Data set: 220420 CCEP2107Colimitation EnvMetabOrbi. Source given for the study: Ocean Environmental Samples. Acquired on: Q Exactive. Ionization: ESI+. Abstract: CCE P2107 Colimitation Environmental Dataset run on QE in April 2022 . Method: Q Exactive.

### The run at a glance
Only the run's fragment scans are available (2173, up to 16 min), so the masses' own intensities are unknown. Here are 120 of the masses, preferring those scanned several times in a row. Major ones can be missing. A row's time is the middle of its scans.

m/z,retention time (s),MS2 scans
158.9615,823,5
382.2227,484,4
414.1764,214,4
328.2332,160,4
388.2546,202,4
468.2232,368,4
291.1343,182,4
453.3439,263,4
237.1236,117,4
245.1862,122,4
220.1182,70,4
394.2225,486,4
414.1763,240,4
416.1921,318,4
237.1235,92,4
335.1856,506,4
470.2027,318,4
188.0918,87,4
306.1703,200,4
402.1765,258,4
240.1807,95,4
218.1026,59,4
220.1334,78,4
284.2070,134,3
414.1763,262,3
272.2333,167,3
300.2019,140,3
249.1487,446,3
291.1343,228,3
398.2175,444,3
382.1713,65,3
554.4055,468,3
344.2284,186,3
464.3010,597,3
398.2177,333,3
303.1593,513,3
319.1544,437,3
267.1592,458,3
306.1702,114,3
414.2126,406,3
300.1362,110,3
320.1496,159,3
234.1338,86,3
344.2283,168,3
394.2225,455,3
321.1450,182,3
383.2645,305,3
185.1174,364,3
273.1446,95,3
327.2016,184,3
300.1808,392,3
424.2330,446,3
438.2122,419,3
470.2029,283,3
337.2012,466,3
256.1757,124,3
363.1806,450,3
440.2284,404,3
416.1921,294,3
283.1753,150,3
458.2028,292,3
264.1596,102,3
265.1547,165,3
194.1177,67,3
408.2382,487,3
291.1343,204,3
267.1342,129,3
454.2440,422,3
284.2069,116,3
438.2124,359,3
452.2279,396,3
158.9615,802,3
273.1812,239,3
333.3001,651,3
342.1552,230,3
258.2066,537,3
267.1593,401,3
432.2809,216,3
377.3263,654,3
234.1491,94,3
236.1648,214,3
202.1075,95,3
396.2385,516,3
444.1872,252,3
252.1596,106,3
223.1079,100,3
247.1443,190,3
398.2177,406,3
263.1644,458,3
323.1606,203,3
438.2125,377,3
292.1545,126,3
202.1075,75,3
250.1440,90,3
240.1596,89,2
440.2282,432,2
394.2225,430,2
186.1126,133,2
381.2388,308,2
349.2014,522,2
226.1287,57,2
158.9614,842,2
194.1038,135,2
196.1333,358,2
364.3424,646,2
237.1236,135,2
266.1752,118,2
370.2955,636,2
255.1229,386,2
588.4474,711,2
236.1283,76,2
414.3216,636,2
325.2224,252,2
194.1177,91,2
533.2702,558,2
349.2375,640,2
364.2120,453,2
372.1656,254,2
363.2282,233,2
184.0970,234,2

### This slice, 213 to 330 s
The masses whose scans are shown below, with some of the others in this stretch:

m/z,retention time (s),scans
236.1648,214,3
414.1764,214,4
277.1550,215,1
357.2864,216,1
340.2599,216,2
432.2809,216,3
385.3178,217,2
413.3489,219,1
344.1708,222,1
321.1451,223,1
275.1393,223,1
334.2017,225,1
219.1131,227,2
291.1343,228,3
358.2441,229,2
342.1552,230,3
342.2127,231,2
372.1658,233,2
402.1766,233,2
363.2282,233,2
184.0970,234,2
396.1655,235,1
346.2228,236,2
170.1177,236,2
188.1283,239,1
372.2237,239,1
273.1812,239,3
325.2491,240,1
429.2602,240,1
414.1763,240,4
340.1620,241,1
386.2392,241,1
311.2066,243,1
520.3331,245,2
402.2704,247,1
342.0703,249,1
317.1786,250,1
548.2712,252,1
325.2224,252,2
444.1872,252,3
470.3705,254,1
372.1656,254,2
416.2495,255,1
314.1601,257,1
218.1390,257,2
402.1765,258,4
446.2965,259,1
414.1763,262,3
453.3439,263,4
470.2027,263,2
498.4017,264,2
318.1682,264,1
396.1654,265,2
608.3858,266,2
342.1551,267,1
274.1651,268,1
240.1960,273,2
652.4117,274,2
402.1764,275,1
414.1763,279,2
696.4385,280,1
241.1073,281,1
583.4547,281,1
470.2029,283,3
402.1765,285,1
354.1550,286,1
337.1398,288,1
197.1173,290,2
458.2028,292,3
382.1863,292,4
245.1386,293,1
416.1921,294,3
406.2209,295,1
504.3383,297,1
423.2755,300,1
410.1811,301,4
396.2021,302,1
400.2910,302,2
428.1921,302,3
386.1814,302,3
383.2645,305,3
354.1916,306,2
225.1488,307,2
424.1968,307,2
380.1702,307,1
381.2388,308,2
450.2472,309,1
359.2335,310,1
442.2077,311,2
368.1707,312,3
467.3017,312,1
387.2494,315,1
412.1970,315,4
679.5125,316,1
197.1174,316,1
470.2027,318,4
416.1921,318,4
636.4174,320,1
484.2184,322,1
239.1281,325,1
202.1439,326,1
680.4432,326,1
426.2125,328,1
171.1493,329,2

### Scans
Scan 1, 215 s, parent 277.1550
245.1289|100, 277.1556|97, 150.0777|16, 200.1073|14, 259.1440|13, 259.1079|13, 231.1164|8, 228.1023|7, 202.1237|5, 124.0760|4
Composition C15H21N2O3+; not identified further.
Peak assignments: m/z 277.1556 precursor; m/z 259.1440 C15H19N2O2+; m/z 245.1289 C14H17N2O2+; m/z 228.1023 C14H14NO2+; m/z 202.1237 C13H16NO+; m/z 200.1073 C13H14NO+; m/z 124.0760 C7H10NO+

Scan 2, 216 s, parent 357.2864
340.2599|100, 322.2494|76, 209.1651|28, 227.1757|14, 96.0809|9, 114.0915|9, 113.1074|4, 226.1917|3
Composition C18H37N4O3+; not identified further.
Candidates, with the chance of each: 22% O=C1CCCCCNC(=O)CCCCCNC(=O)CCCCCN1 as [M+NH4]+; 5% NCCCCCC(=O)NCCCCCC(=O)NCCCCCC(N)=O as [M+H]+ (in silico); 73% other
Peak assignments: m/z 340.2599 C18H34N3O3+; m/z 322.2494 C18H32N3O2+; m/z 227.1757 C12H23N2O2+; m/z 209.1651 C12H21N2O+; m/z 114.0915 C6H12NO+; m/z 113.1074 C6H13N2+; m/z 96.0809 C6H10N+

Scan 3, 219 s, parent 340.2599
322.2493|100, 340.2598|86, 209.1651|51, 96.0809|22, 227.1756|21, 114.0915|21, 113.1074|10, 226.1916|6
Composition C18H34N3O3+; not identified further. Class: Lactams.
Peak assignments: m/z 340.2598 precursor; m/z 322.2493 C18H32N3O2+; m/z 227.1756 C12H23N2O2+; m/z 226.1916 C12H24N3O+; m/z 209.1651 C12H21N2O+; m/z 114.0915 C6H12NO+; m/z 113.1074 C6H13N2+; m/z 96.0809 C6H10N+

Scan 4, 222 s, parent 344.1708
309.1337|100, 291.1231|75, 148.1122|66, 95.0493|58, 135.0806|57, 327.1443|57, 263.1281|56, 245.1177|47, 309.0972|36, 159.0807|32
Composition C16H26NO7+; not identified further.
Peak assignments: m/z 327.1443 C16H23O7+; m/z 309.1337 C16H21O6+; m/z 291.1231 C16H19O5+; m/z 263.1281 C15H19O4+; m/z 245.1177 C15H17O3+; m/z 159.0807 C11H11O+; m/z 135.0806 C9H11O+; m/z 95.0493 C6H7O+

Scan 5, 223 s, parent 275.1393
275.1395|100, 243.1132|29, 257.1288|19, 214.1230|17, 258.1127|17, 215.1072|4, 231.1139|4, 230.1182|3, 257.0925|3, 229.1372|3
Composition C15H19N2O3+; not identified further.
Peak assignments: m/z 275.1395 precursor; m/z 258.1127 C15H16NO3+; m/z 257.1288 C15H17N2O2+; m/z 243.1132 C14H15N2O2+; m/z 231.1139 C13H15N2O2+; m/z 230.1182 C14H16NO2+; m/z 215.1072 C14H15O2+; m/z 214.1230 C14H16NO+

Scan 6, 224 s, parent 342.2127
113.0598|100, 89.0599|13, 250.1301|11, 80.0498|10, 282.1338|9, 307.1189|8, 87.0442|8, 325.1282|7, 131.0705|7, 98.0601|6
C14H32NO8+; most likely C14H28O8 as [M+NH4]+. No structure assigned.
Peak assignments: m/z 131.0705 C6H11O3+; m/z 113.0598 C6H9O2+; m/z 89.0599 C4H9O2+; m/z 87.0442 C4H7O2+

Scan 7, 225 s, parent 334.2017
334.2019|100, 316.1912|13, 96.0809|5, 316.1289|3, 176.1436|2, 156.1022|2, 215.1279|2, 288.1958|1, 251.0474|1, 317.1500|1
C19H28NO4+; most likely C19H27NO4 as [M+H]+. No structure assigned.
Peak assignments: m/z 334.2019 precursor; m/z 316.1912 C19H26NO3+; m/z 288.1958 C18H26NO2+; m/z 215.1279 C11H19O4+; m/z 176.1436 C12H18N+; m/z 156.1022 C8H14NO2+; m/z 96.0809 C6H10N+

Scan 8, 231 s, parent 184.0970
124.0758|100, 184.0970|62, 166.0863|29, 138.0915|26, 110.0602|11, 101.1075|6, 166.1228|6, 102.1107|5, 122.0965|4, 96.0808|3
Composition C9H14NO3+; not identified further.
Peak assignments: m/z 184.0970 precursor; m/z 166.0863 C9H12NO2+; m/z 138.0915 C8H12NO+; m/z 124.0758 C7H10NO+; m/z 122.0965 C8H12N+; m/z 110.0602 C6H8NO+

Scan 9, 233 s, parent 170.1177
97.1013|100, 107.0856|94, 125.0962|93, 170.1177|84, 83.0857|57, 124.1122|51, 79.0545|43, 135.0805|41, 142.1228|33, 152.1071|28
Composition C9H16NO2+; not identified further.
Candidates for C9H17NO3 [M+H-H2O]+, with the chance of each: 10% 9-amino-9-oxononanoic acid, NC(=O)CCCCCCCC(=O)O; 90% other
Peak assignments: m/z 170.1177 precursor; m/z 152.1071 C9H14NO+; m/z 142.1228 C8H16NO+; m/z 135.0805 C9H11O+; m/z 125.0962 C8H13O+; m/z 124.1122 C8H14N+; m/z 107.0856 C8H11+; m/z 97.1013 C7H13+; m/z 83.0857 C6H11+; m/z 79.0545 C6H7+

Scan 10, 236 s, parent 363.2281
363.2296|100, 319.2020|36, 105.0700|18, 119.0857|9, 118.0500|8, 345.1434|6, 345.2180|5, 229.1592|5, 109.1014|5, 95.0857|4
Composition C20H31N2O4+; not identified further.
Peak assignments: m/z 363.2296 precursor; m/z 345.2180 C20H29N2O3+; m/z 319.2020 C18H27N2O3+; m/z 229.1592 C16H21O+; m/z 119.0857 C9H11+; m/z 118.0500 C4H8NO3+; m/z 109.1014 C8H13+; m/z 105.0700 C8H9+; m/z 95.0857 C7H11+

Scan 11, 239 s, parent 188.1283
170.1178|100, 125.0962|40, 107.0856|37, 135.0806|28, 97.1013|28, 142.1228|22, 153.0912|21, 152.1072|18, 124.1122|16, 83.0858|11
[M+H]+ of C9H17NO3; best candidate, uncertain: 9-amino-9-oxononanoic acid, NC(=O)CCCCCCCC(=O)O. Class: Fatty Acyls.
Candidates for C9H17NO3 [M+H]+, with the chance of each: 53% 9-amino-9-oxononanoic acid, NC(=O)CCCCCCCC(=O)O; 7% 8-amino-7-oxononanoic acid, CC(N)C(=O)CCCCCC(=O)O; 5% 8-amino-2-methyl-8-oxooctanoic acid, CC(CCCCCC(N)=O)C(=O)O; 35% other
Peak assignments: m/z 170.1178 C9H16NO2+; m/z 153.0912 C9H13O2+; m/z 152.1072 C9H14NO+; m/z 142.1228 C8H16NO+; m/z 135.0806 C9H11O+; m/z 125.0962 C8H13O+; m/z 124.1122 C8H14N+; m/z 107.0856 C8H11+; m/z 97.1013 C7H13+; m/z 83.0858 C6H11+

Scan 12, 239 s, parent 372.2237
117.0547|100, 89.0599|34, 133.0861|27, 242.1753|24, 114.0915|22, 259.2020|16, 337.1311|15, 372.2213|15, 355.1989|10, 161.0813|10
Composition C15H34NO9+; not identified further. Class: Carboxylic acids and derivatives.
Peak assignments: m/z 372.2213 precursor; m/z 242.1753 C13H24NO3+; m/z 161.0813 C7H13O4+; m/z 133.0861 C6H13O3+; m/z 117.0547 C5H9O3+; m/z 89.0599 C4H9O2+

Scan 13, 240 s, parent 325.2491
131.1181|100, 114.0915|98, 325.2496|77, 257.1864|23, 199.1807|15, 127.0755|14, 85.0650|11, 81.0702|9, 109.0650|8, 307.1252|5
Composition C18H33N2O3+; not identified further.
Peak assignments: m/z 325.2496 precursor; m/z 257.1864 C13H25N2O3+; m/z 199.1807 C11H23N2O+; m/z 131.1181 C6H15N2O+; m/z 127.0755 C7H11O2+; m/z 114.0915 C6H12NO+; m/z 109.0650 C7H9O+; m/z 85.0650 C5H9O+; m/z 81.0702 C6H9+

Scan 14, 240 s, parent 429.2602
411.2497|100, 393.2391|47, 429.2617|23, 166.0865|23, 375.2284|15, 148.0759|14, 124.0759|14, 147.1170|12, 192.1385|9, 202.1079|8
C21H37N2O7+; most likely C21H36N2O7 as [M+H]+. No structure assigned.
Peak assignments: m/z 429.2617 precursor; m/z 411.2497 C21H35N2O6+; m/z 393.2391 C21H33N2O5+; m/z 375.2284 C21H31N2O4+; m/z 202.1079 C9H16NO4+; m/z 192.1385 C12H18NO+; m/z 166.0865 C9H12NO2+; m/z 148.0759 C9H10NO+; m/z 147.1170 C11H15+; m/z 124.0759 C7H10NO+

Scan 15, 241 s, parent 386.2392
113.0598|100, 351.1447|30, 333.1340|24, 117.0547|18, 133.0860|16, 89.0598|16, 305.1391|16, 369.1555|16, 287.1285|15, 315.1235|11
C16H36NO9+; most likely C16H32O9 as [M+NH4]+. No structure assigned.
Peak assignments: m/z 133.0860 C6H13O3+; m/z 117.0547 C5H9O3+; m/z 113.0598 C6H9O2+; m/z 89.0598 C4H9O2+

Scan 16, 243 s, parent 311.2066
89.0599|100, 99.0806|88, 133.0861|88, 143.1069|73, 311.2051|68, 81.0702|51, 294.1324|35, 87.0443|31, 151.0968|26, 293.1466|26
C14H31O7+; most likely C14H30O7 as [M+H]+. No structure assigned.
Peak assignments: m/z 311.2051 precursor; m/z 151.0968 C6H15O4+; m/z 143.1069 C8H15O2+; m/z 133.0861 C6H13O3+; m/z 99.0806 C6H11O+; m/z 89.0599 C4H9O2+; m/z 87.0443 C4H7O2+; m/z 81.0702 C6H9+

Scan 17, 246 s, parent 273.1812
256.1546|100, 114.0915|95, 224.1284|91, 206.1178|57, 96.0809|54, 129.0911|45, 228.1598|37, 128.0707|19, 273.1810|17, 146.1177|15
C13H25N2O4+; most likely C13H24N2O4 as [M+H]+. No structure assigned. Class: Fatty Acyls.
Candidates for C13H24N2O4 [M+H]+, with the chance of each: 19% COC(=O)CCCCCNC(=O)CCCCC(N)=O (in silico); 81% other
Peak assignments: m/z 273.1810 precursor; m/z 256.1546 C13H22NO4+; m/z 228.1598 C12H22NO3+; m/z 224.1284 C12H18NO3+; m/z 206.1178 C12H16NO2+; m/z 146.1177 C7H16NO2+; m/z 129.0911 C7H13O2+; m/z 128.0707 C6H10NO2+; m/z 114.0915 C6H12NO+; m/z 96.0809 C6H10N+

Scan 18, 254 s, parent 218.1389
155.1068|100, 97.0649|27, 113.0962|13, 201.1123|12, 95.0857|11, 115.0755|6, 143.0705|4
Composition C10H20NO4+; not identified further.
Peak assignments: m/z 201.1123 C10H17O4+; m/z 155.1068 C9H15O2+; m/z 115.0755 C6H11O2+; m/z 113.0962 C7H13O+; m/z 97.0649 C6H9O+; m/z 95.0857 C7H11+

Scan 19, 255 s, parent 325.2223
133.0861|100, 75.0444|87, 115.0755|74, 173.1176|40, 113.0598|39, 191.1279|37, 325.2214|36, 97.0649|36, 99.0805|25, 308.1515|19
C15H33O7+; most likely C15H32O7 as [M+H]+. No structure assigned.
Peak assignments: m/z 325.2214 precursor; m/z 191.1279 C9H19O4+; m/z 173.1176 C9H17O3+; m/z 133.0861 C6H13O3+; m/z 115.0755 C6H11O2+; m/z 113.0598 C6H9O2+; m/z 99.0805 C6H11O+; m/z 97.0649 C6H9O+; m/z 75.0444 C3H7O2+

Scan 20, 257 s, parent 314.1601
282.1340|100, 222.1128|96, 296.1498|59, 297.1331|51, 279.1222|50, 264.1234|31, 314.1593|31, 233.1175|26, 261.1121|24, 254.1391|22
Composition C15H24NO6+; not identified further.
Peak assignments: m/z 314.1593 precursor; m/z 297.1331 C15H21O6+; m/z 296.1498 C15H22NO5+; m/z 282.1340 C14H20NO5+; m/z 279.1222 C15H19O5+; m/z 264.1234 C14H18NO4+; m/z 261.1121 C15H17O4+; m/z 254.1391 C13H20NO4+; m/z 233.1175 C14H17O3+; m/z 222.1128 C12H16NO3+

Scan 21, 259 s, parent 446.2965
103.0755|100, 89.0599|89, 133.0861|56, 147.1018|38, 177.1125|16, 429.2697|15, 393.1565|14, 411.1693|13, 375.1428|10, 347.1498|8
C19H44NO10+; most likely C19H40O10 as [M+NH4]+. No structure assigned.
Candidates for C19H40O10 [M+NH4]+, with the chance of each: 50% nonaethylene glycol monomethyl ether, COCCOCCOCCOCCOCCOCCOCCOCCOCCO; 50% other
Peak assignments: m/z 429.2697 C19H41O10+; m/z 177.1125 C8H17O4+; m/z 147.1018 C7H15O3+; m/z 133.0861 C6H13O3+; m/z 103.0755 C5H11O2+; m/z 89.0599 C4H9O2+

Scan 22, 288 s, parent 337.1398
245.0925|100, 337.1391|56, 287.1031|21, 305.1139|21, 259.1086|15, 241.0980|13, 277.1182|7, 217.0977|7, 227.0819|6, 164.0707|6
Composition C16H21N2O6+; not identified further.
Peak assignments: m/z 337.1391 precursor; m/z 305.1139 C15H17N2O5+; m/z 287.1031 C15H15N2O4+; m/z 277.1182 C14H17N2O4+; m/z 259.1086 C14H15N2O3+; m/z 245.0925 C13H13N2O3+; m/z 241.0980 C14H13N2O2+; m/z 227.0819 C13H11N2O2+; m/z 217.0977 C12H13N2O2+; m/z 164.0707 C9H10NO2+

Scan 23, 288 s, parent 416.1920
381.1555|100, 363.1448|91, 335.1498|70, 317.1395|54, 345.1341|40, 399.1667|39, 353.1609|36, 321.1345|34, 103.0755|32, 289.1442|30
C19H30NO9+; most likely C19H26O9 as [M+NH4]+. No structure assigned.
Peak assignments: m/z 381.1555 C19H25O8+; m/z 363.1448 C19H23O7+; m/z 353.1609 C18H25O7+; m/z 345.1341 C19H21O6+; m/z 335.1498 C18H23O6+; m/z 321.1345 C17H21O6+; m/z 317.1395 C18H21O5+; m/z 289.1442 C17H21O4+; m/z 103.0755 C5H11O2+

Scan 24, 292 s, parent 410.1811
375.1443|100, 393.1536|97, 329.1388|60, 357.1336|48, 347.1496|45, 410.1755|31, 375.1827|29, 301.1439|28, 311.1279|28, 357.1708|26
C20H28NO8+; most likely C20H24O8 as [M+NH4]+. No structure assigned.
Peak assignments: m/z 375.1443 C20H23O7+; m/z 357.1336 C20H21O6+; m/z 347.1496 C19H23O6+; m/z 329.1388 C19H21O5+; m/z 311.1279 C19H19O4+; m/z 301.1439 C18H21O4+

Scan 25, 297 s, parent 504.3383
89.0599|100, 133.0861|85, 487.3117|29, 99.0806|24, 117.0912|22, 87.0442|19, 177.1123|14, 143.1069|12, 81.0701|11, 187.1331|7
C22H50NO11+; most likely C22H46O11 as [M+NH4]+. No structure assigned.
Peak assignments: m/z 487.3117 C22H47O11+; m/z 187.1331 C10H19O3+; m/z 177.1123 C8H17O4+; m/z 143.1069 C8H15O2+; m/z 133.0861 C6H13O3+; m/z 117.0912 C6H13O2+; m/z 99.0806 C6H11O+; m/z 89.0599 C4H9O2+; m/z 87.0442 C4H7O2+; m/z 81.0701 C6H9+

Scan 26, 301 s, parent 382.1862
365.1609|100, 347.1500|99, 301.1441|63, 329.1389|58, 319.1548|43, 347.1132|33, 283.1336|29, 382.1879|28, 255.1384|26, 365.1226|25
C19H28NO7+; most likely C19H24O7 as [M+NH4]+. No structure assigned.
Peak assignments: m/z 382.1879 precursor; m/z 365.1609 C19H25O7+; m/z 347.1500 C19H23O6+; m/z 329.1389 C19H21O5+; m/z 319.1548 C18H23O5+; m/z 301.1441 C18H21O4+; m/z 283.1336 C18H19O3+; m/z 255.1384 C17H19O2+

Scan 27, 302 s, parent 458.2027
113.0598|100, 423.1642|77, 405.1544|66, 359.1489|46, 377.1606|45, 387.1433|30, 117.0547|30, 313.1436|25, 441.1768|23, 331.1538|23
C21H32NO10+; most likely C21H28O10 as [M+NH4]+. No structure assigned.
Peak assignments: m/z 441.1768 C21H29O10+; m/z 423.1642 C21H27O9+; m/z 405.1544 C21H25O8+; m/z 387.1433 C21H23O7+; m/z 377.1606 C20H25O7+; m/z 359.1489 C20H23O6+; m/z 331.1538 C19H23O5+; m/z 313.1436 C19H21O4+; m/z 117.0547 C5H9O3+; m/z 113.0598 C6H9O2+

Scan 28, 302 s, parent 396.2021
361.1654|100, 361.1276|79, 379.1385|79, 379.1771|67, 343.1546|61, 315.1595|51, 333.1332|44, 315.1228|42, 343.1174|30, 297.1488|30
C20H30NO7+; most likely C20H26O7 as [M+NH4]+. No structure assigned.
Peak assignments: m/z 361.1654 C20H25O6+; m/z 343.1546 C20H23O5+; m/z 333.1332 C18H21O6+; m/z 315.1595 C19H23O4+; m/z 315.1228 C18H19O5+; m/z 297.1488 C19H21O3+

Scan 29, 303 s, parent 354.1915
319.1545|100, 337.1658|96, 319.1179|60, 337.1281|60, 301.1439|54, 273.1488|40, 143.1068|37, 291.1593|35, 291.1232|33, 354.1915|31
C18H28NO6+; most likely C18H24O6 as [M+NH4]+. No structure assigned.
Peak assignments: m/z 354.1915 precursor; m/z 337.1658 C18H25O6+; m/z 319.1545 C18H23O5+; m/z 301.1439 C18H21O4+; m/z 291.1593 C17H23O4+; m/z 291.1232 C16H19O5+; m/z 273.1488 C17H21O3+; m/z 143.1068 C8H15O2+

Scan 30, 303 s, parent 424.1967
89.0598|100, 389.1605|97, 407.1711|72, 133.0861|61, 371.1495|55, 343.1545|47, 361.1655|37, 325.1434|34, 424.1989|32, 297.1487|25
C21H30NO8+; most likely C21H26O8 as [M+NH4]+. No structure assigned.
Peak assignments: m/z 424.1989 precursor; m/z 407.1711 C21H27O8+; m/z 389.1605 C21H25O7+; m/z 371.1495 C21H23O6+; m/z 361.1655 C20H25O6+; m/z 343.1545 C20H23O5+; m/z 325.1434 C20H21O4+; m/z 297.1487 C19H21O3+; m/z 133.0861 C6H13O3+; m/z 89.0598 C4H9O2+

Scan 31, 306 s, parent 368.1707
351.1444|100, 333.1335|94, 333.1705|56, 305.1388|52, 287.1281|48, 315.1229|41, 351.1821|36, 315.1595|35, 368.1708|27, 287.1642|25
C18H26NO7+; most likely C18H22O7 as [M+NH4]+. No structure assigned.
Peak assignments: m/z 368.1708 precursor; m/z 351.1444 C18H23O7+; m/z 333.1335 C18H21O6+; m/z 315.1229 C18H19O5+; m/z 305.1388 C17H21O5+; m/z 287.1281 C17H19O4+

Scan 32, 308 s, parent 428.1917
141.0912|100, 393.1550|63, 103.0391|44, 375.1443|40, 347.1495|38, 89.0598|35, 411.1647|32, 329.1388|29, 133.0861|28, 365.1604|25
C20H30NO9+; most likely C20H26O9 as [M+NH4]+. No structure assigned.
Peak assignments: m/z 411.1647 C20H27O9+; m/z 393.1550 C20H25O8+; m/z 375.1443 C20H23O7+; m/z 365.1604 C19H25O7+; m/z 347.1495 C19H23O6+; m/z 329.1388 C19H21O5+; m/z 141.0912 C8H13O2+; m/z 133.0861 C6H13O3+; m/z 103.0391 C4H7O3+; m/z 89.0598 C4H9O2+

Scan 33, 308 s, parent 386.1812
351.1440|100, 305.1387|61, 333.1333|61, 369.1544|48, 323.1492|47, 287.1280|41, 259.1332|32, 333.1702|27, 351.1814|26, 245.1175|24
C18H28NO8+; most likely C18H24O8 as [M+NH4]+. No structure assigned.
Peak assignments: m/z 369.1544 C18H25O8+; m/z 351.1440 C18H23O7+; m/z 333.1333 C18H21O6+; m/z 323.1492 C17H23O6+; m/z 305.1387 C17H21O5+; m/z 287.1280 C17H19O4+; m/z 259.1332 C16H19O3+; m/z 245.1175 C15H17O3+

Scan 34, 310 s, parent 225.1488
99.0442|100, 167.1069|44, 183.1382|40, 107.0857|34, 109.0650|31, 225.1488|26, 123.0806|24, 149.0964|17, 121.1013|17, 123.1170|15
Composition C13H21O3+; not identified further.
Peak assignments: m/z 225.1488 precursor; m/z 183.1382 C11H19O2+; m/z 167.1069 C10H15O2+; m/z 149.0964 C10H13O+; m/z 123.1170 C9H15+; m/z 123.0806 C8H11O+; m/z 121.1013 C9H13+; m/z 109.0650 C7H9O+; m/z 107.0857 C8H11+; m/z 99.0442 C5H7O2+

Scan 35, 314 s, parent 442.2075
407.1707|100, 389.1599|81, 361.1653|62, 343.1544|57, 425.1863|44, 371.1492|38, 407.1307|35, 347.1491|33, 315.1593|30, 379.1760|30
C21H32NO9+; most likely C21H28O9 as [M+NH4]+. No structure assigned.
Peak assignments: m/z 407.1707 C21H27O8+; m/z 389.1599 C21H25O7+; m/z 379.1760 C20H27O7+; m/z 371.1492 C21H23O6+; m/z 361.1653 C20H25O6+; m/z 347.1491 C19H23O6+; m/z 343.1544 C20H23O5+; m/z 315.1593 C19H23O4+

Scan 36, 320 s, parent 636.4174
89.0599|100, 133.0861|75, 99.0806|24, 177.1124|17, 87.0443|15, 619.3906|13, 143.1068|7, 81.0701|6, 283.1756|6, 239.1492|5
C28H62NO14+; most likely C28H58O14 as [M+NH4]+. No structure assigned.
Peak assignments: m/z 619.3906 C28H59O14+; m/z 283.1756 C12H27O7+; m/z 239.1492 C10H23O6+; m/z 177.1124 C8H17O4+; m/z 143.1068 C8H15O2+; m/z 133.0861 C6H13O3+; m/z 99.0806 C6H11O+; m/z 89.0599 C4H9O2+; m/z 87.0443 C4H7O2+; m/z 81.0701 C6H9+

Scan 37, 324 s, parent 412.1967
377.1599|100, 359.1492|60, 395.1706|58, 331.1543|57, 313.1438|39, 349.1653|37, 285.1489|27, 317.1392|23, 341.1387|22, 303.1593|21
C20H30NO8+; most likely C20H26O8 as [M+NH4]+. No structure assigned.
Peak assignments: m/z 395.1706 C20H27O8+; m/z 377.1599 C20H25O7+; m/z 359.1492 C20H23O6+; m/z 349.1653 C19H25O6+; m/z 341.1387 C20H21O5+; m/z 331.1543 C19H23O5+; m/z 317.1392 C18H21O5+; m/z 313.1438 C19H21O4+; m/z 303.1593 C18H23O4+; m/z 285.1489 C18H21O3+

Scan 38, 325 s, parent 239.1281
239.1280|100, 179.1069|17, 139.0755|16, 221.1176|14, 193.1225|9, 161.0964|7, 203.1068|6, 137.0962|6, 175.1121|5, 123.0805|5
C13H19O4+; most likely C13H18O4 as [M+H]+. No structure assigned.
Peak assignments: m/z 239.1280 precursor; m/z 221.1176 C13H17O3+; m/z 203.1068 C13H15O2+; m/z 193.1225 C12H17O2+; m/z 179.1069 C11H15O2+; m/z 175.1121 C12H15O+; m/z 161.0964 C11H13O+; m/z 139.0755 C8H11O2+; m/z 137.0962 C9H13O+; m/z 123.0805 C8H11O+

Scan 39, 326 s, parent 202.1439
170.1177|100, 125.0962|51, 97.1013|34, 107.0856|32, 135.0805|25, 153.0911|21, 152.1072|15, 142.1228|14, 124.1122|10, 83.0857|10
Composition C10H20NO3+; not identified further.
Peak assignments: m/z 170.1177 C9H16NO2+; m/z 153.0911 C9H13O2+; m/z 152.1072 C9H14NO+; m/z 142.1228 C8H16NO+; m/z 135.0805 C9H11O+; m/z 125.0962 C8H13O+; m/z 124.1122 C8H14N+; m/z 107.0856 C8H11+; m/z 97.1013 C7H13+; m/z 83.0857 C6H11+

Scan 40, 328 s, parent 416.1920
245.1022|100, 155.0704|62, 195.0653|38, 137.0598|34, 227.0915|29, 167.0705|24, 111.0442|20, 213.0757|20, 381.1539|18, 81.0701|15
C19H30NO9+; most likely C19H26O9 as [M+NH4]+. No structure assigned.
Peak assignments: m/z 381.1539 C19H25O8+; m/z 245.1022 C11H17O6+; m/z 227.0915 C11H15O5+; m/z 213.0757 C10H13O5+; m/z 195.0653 C10H11O4+; m/z 167.0705 C9H11O3+; m/z 155.0704 C8H11O3+; m/z 137.0598 C8H9O2+; m/z 111.0442 C6H7O2+; m/z 81.0701 C6H9+

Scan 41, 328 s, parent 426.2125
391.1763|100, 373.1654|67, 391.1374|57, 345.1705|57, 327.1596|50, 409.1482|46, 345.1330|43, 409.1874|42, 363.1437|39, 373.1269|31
C21H32NO8+; most likely C21H28O8 as [M+NH4]+. No structure assigned.
Peak assignments: m/z 391.1763 C21H27O7+; m/z 373.1654 C21H25O6+; m/z 363.1437 C19H23O7+; m/z 345.1705 C20H25O5+; m/z 345.1330 C19H21O6+; m/z 327.1596 C20H23O4+

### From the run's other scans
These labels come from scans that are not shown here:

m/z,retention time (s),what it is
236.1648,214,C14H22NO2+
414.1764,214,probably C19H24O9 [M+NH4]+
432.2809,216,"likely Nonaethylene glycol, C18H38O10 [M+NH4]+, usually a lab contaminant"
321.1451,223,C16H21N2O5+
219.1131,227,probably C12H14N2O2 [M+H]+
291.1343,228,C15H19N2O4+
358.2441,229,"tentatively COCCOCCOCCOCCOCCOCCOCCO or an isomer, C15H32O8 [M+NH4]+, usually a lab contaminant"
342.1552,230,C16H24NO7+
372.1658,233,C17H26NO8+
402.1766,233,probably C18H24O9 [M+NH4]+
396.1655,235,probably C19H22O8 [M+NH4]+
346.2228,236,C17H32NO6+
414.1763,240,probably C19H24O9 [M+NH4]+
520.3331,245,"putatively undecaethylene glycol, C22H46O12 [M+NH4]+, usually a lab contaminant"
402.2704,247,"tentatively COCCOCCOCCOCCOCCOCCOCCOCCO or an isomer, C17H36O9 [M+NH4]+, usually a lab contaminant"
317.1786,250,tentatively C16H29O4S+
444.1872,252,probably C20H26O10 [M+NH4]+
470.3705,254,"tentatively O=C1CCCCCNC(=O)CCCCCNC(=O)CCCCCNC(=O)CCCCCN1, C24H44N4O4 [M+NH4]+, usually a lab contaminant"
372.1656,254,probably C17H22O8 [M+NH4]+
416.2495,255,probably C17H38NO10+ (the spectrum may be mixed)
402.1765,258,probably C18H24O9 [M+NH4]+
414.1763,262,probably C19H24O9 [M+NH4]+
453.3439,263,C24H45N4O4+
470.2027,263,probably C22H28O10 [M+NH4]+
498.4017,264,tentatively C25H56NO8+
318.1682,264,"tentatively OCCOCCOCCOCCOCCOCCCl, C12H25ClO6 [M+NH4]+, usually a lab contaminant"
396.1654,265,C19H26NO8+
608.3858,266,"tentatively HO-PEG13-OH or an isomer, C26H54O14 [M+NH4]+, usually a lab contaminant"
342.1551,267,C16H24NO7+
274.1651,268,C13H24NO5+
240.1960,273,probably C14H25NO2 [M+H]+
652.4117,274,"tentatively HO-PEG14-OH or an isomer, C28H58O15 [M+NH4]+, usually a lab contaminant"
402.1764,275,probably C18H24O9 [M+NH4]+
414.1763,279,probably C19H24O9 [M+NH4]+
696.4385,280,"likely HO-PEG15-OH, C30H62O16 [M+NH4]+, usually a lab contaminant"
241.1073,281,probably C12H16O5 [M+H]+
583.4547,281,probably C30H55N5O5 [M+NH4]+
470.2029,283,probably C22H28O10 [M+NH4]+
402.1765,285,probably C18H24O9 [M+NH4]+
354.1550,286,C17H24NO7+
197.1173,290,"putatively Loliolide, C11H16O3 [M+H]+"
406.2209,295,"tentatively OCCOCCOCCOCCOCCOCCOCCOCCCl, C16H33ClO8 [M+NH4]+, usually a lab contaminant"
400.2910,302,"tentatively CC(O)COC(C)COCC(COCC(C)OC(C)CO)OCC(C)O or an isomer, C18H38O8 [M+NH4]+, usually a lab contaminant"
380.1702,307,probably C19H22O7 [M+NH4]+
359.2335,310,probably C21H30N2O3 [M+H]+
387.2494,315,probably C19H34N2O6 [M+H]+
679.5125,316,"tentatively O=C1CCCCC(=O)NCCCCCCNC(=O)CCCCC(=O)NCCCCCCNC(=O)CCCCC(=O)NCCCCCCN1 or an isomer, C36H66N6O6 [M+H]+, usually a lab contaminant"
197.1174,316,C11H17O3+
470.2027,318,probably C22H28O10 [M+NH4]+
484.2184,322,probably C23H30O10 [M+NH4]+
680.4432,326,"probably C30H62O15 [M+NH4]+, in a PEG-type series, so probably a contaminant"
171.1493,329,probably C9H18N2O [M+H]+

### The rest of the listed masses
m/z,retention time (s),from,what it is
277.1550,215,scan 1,C15H21N2O3+
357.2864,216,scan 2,C18H37N4O3+
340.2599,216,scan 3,C18H34N3O3+
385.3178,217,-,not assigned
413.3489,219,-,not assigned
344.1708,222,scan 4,C16H26NO7+
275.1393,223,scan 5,C15H19N2O3+
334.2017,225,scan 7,probably C19H27NO4 [M+H]+
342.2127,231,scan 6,probably C14H28O8 [M+NH4]+
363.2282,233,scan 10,C20H31N2O4+
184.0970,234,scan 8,C9H14NO3+
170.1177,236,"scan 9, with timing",probably [M+H-H2O]+ of the molecule that gives 188.1283 (tentatively 9-amino-9-oxononanoic acid)
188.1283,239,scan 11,"tentatively 9-amino-9-oxononanoic acid, C9H17NO3 [M+H]+"
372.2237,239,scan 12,C15H34NO9+
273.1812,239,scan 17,probably C13H24N2O4 [M+H]+
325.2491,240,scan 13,C18H33N2O3+
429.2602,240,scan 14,probably C21H36N2O7 [M+H]+
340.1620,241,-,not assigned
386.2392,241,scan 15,probably C16H32O9 [M+NH4]+
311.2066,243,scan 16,probably C14H30O7 [M+H]+
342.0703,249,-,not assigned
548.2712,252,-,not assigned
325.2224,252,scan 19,probably C15H32O7 [M+H]+
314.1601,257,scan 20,C15H24NO6+
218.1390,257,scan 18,C10H20NO4+
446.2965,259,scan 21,"probably C19H40O10 [M+NH4]+, in a PEG-type series, so probably a contaminant"
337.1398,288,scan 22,C16H21N2O6+
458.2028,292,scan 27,probably C21H28O10 [M+NH4]+
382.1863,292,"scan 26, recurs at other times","probably C19H24O7 [M+NH4]+ (perhaps background, or a peak's tail)"
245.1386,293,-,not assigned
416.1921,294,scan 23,probably C19H26O9 [M+NH4]+
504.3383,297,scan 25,"probably C22H46O11 [M+NH4]+, in a PEG-type series, so probably a contaminant"
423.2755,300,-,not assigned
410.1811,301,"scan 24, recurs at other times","probably C20H24O8 [M+NH4]+ (perhaps background, or a peak's tail)"
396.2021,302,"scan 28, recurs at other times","probably C20H26O7 [M+NH4]+ (perhaps background, or a peak's tail)"
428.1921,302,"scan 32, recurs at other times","probably C20H26O9 [M+NH4]+ (perhaps background, or a peak's tail)"
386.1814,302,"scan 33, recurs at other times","probably C18H24O8 [M+NH4]+ (perhaps background, or a peak's tail)"
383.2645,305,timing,"probably [M+H]+ of the molecule that gives 400.2910 (tentatively CC(O)COC(C)COCC(COCC(C)OC(C)CO)OCC(C)O or an isomer), usually a lab contaminant"
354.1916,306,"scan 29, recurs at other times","probably C18H24O6 [M+NH4]+ (perhaps background, or a peak's tail)"
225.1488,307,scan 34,C13H21O3+
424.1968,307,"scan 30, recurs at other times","probably C21H26O8 [M+NH4]+ (perhaps background, or a peak's tail)"
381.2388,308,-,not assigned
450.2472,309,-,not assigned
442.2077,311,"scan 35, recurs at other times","probably C21H28O9 [M+NH4]+ (perhaps background, or a peak's tail)"
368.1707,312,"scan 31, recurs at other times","probably C18H22O7 [M+NH4]+ (perhaps background, or a peak's tail)"
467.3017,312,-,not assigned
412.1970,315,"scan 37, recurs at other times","probably C20H26O8 [M+NH4]+ (perhaps background, or a peak's tail)"
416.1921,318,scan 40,probably C19H26O9 [M+NH4]+
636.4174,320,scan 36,"probably C28H58O14 [M+NH4]+, in a PEG-type series, so probably a contaminant"
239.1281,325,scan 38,probably C13H18O4 [M+H]+
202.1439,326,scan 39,C10H20NO3+
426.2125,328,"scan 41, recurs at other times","probably C21H28O8 [M+NH4]+ (perhaps background, or a peak's tail)"

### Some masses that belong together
- At 239 s, 2 masses probably come from one molecule, tentatively 9-amino-9-oxononanoic acid (C9H17NO3): 188.1283 [M+H]+ and 170.1177 [M+H-H2O]+.
- At 302 s, 2 masses probably come from one molecule, tentatively CC(O)COC(C)COCC(COCC(C)OC(C)CO)OCC(C)O or an isomer (C18H38O8), usually a lab contaminant: 400.2910 [M+NH4]+ and 383.2645 [M+H]+.